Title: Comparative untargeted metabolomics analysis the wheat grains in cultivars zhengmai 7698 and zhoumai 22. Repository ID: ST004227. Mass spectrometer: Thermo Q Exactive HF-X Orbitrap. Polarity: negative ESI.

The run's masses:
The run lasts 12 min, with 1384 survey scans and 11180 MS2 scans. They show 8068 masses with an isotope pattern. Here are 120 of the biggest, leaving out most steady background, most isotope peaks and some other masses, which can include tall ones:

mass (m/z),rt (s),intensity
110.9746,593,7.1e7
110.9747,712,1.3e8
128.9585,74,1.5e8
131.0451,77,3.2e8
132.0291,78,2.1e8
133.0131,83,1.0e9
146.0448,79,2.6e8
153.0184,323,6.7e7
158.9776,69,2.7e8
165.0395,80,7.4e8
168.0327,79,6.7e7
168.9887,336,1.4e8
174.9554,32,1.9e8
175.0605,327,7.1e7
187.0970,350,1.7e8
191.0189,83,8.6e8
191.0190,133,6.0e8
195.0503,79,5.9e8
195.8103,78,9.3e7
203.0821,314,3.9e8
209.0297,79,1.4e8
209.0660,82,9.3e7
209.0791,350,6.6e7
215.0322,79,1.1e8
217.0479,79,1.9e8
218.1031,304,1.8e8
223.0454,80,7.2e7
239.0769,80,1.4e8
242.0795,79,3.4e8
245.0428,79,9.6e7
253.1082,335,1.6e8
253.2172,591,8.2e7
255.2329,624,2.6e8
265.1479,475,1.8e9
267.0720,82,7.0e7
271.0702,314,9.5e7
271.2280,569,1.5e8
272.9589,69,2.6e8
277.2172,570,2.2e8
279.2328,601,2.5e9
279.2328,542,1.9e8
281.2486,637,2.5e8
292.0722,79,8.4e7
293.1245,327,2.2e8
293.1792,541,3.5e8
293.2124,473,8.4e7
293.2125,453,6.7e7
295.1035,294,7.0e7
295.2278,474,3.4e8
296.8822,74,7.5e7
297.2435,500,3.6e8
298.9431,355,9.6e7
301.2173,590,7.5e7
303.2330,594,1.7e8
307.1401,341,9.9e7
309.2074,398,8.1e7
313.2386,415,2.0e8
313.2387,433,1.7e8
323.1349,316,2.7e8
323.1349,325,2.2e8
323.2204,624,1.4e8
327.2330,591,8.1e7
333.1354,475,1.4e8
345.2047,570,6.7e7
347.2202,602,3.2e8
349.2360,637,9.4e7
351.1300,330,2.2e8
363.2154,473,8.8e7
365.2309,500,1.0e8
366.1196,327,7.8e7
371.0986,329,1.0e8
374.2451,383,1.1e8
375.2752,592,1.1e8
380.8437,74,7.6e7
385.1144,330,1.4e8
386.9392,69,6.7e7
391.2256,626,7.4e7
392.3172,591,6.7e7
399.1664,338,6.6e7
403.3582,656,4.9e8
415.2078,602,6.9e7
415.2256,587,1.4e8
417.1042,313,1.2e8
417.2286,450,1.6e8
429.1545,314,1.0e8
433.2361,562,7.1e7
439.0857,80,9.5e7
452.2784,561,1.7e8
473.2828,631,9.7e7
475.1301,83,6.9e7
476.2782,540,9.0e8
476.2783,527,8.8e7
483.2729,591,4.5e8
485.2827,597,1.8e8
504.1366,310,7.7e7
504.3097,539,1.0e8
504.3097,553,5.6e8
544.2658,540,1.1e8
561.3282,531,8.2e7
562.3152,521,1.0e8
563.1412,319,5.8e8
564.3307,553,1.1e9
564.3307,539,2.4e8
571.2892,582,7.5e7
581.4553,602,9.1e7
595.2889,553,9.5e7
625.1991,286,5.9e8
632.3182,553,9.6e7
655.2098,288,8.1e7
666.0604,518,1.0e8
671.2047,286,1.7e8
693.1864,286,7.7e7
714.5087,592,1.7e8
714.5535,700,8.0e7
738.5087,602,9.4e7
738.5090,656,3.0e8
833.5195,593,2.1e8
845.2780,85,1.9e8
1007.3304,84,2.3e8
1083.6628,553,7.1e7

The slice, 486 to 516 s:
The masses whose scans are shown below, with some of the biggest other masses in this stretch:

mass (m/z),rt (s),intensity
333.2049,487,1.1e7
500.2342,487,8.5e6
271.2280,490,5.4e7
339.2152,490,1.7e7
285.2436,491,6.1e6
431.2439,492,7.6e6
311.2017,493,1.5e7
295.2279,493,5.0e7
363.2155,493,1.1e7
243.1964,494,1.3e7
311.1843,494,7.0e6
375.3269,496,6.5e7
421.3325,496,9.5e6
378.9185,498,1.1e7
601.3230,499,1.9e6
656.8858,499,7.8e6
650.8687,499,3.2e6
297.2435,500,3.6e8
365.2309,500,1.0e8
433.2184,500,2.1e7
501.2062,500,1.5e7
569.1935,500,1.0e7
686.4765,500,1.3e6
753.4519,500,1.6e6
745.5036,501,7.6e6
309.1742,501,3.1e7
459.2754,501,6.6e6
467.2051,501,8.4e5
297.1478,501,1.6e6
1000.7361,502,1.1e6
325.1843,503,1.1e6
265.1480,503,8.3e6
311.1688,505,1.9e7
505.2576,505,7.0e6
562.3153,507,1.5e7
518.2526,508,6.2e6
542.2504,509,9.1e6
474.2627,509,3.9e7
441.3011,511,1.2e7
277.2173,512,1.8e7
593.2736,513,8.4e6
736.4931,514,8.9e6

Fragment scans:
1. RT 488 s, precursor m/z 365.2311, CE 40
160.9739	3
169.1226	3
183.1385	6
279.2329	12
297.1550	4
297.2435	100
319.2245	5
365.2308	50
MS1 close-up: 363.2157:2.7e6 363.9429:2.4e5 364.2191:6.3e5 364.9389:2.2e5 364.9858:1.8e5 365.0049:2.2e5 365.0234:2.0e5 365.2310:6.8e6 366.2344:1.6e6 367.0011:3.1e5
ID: Composition C19H34NaO5-; not identified further. Another ion of the same compound would help confirm this.

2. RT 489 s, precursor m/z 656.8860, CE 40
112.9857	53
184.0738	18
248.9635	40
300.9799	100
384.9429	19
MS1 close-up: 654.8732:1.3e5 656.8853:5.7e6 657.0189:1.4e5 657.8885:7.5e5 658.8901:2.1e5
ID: Reads as inorganic or metal-containing ion. Confidence 0.65.

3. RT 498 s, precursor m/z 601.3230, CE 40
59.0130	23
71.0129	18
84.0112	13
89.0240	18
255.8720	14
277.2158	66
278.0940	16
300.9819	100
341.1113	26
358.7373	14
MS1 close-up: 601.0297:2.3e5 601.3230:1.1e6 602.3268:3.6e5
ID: Ion formula probably C30H49O12-. Confidence 0.65.
Possible structures for C30H50O12 [M-H]- (probability):
- CCC=CCC=CCC=CCCCCCCCC(=O)OCC1OC(OC2(CO)OC(CO)C(O)C2O)C(O)C(O)C1O 0.08
- CCC=CCC=CCC=CCCCCCCCC(=O)OCC1OC(CO)(OC2OC(CO)C(O)C(O)C2O)C(O)C1O 0.04
- not listed 0.88
Peak assignments:
- 59.0130 C2H3O2-
- 71.0129 C3H3O2-
- 89.0240 C3H5O3-
- 277.2158 C18H29O2-
- 278.0940 C18H14O3-•

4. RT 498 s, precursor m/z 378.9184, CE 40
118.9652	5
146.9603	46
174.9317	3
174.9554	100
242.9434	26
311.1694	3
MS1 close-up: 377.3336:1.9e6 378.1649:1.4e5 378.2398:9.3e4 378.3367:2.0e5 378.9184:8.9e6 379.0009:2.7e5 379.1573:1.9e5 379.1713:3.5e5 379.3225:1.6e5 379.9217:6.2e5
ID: Reads as inorganic or metal-containing ion. Confidence 0.80.

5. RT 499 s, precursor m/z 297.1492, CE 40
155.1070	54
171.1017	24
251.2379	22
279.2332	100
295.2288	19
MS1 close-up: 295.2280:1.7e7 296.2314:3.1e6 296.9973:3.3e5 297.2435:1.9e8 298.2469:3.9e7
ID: No confident match or formula. The spectrum may be mixed.

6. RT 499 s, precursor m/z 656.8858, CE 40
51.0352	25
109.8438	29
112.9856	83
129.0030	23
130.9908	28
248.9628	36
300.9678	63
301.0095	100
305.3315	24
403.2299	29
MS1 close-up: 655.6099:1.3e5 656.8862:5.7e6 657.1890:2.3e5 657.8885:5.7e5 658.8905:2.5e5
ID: Reads as inorganic or metal-containing ion. Confidence 0.80.

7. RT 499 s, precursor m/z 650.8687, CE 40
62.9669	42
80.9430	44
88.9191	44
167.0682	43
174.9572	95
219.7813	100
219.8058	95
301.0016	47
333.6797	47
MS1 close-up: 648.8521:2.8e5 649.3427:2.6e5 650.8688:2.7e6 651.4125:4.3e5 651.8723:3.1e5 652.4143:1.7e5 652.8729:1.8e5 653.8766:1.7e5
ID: Reads as inorganic or metal-containing ion. Confidence 0.65.

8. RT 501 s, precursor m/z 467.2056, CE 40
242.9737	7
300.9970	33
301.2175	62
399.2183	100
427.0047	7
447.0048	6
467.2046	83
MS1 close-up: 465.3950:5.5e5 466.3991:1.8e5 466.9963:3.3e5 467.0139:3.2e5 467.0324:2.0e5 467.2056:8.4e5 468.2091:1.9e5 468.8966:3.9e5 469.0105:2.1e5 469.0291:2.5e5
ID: Ion formula probably C25H32NaO7-. Another ion of the same compound would help confirm this. The spectrum may be mixed.

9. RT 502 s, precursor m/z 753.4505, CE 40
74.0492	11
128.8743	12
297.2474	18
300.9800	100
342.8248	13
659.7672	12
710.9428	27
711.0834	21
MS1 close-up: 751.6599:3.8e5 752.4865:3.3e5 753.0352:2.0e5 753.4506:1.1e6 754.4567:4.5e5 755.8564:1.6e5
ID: Ranked ion formulas (unconfirmed): C37H71O11P2- 0.10.

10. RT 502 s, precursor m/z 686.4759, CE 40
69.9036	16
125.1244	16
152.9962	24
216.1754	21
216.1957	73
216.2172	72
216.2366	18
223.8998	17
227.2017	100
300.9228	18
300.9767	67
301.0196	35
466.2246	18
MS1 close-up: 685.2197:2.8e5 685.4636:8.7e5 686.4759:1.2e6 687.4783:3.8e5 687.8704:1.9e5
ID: Ion formula probably C37H69NO8P-.

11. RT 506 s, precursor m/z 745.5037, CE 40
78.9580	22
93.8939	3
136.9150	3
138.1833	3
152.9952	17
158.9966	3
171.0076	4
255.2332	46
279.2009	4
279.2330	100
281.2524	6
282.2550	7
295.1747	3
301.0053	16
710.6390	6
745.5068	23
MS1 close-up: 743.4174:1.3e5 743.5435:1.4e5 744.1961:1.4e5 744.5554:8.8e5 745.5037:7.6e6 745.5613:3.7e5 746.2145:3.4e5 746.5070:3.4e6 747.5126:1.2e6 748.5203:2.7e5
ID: Composition C40H74O10P-; not identified further.

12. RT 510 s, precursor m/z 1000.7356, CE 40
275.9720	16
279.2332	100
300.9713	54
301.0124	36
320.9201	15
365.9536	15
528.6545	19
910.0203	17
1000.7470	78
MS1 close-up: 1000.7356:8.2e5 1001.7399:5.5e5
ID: Ion formula probably C59H103NO9P-.

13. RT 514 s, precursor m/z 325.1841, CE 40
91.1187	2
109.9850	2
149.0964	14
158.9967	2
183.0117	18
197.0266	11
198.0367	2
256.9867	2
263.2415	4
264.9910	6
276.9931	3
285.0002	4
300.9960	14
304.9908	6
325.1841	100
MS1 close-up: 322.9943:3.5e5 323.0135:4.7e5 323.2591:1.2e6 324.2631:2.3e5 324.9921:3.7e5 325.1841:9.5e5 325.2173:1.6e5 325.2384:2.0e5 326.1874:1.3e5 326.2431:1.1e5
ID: Ion C18H29O3S-, likely [M-H]- of C18H30O3S; structure open.

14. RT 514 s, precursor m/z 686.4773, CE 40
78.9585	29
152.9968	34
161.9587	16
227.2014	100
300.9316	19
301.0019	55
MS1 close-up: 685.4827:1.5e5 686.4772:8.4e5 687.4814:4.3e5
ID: Ion formula probably C37H69NO8P-.

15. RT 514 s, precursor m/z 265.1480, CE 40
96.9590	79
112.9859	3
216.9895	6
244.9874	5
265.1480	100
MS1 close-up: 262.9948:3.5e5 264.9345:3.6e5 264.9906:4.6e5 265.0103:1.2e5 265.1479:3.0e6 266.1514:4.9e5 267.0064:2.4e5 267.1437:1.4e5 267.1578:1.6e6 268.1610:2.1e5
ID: Ranked ion formulas (unconfirmed): C12H25O4S- 0.72. If right, neutral C12H26O4S, [M-H]-.

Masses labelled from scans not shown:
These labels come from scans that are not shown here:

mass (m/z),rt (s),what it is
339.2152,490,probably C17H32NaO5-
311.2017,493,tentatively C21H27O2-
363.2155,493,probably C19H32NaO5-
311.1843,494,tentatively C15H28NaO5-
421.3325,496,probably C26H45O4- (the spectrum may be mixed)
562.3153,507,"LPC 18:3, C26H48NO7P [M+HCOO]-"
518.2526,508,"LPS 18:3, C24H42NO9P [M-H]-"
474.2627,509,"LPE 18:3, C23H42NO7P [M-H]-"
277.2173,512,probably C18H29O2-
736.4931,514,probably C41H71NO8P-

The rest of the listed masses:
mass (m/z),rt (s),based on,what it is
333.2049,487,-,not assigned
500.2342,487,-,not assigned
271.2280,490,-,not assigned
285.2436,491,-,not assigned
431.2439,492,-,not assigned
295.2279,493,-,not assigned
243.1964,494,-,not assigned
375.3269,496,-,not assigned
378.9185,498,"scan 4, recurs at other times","probably an inorganic or metal-containing ion (perhaps background, or a peak's tail)"
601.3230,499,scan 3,tentatively C30H49O12-
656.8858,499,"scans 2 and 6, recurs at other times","probably an inorganic or metal-containing ion (perhaps background, or a peak's tail)"
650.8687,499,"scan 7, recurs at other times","probably an inorganic or metal-containing ion (perhaps background, or a peak's tail)"
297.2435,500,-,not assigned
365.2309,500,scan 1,probably C19H34NaO5-
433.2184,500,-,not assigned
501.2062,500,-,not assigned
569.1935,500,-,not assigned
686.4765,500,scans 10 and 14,tentatively C37H69NO8P-
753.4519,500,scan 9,not assigned
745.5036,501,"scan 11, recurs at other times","probably C40H74O10P- (perhaps background, or a peak's tail)"
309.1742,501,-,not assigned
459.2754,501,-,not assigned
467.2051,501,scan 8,tentatively C25H32NaO7- (the spectrum may be mixed)
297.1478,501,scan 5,not assigned
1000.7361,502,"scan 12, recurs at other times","tentatively C59H103NO9P- (perhaps background, or a peak's tail)"
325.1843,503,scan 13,probably C18H30O3S [M-H]-
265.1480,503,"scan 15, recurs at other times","not assigned (perhaps background, or a peak's tail)"
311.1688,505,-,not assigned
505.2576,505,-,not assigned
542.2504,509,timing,probably [M-H+HCOONa]- of the molecule that gives 474.2627 (LPE 18:3)
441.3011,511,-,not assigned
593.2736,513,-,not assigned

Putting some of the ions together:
- At 509 s, 2 masses probably come from one molecule, LPE 18:3 (C23H42NO7P): 474.2627 [M-H]- and 542.2504 [M-H+HCOONa]-.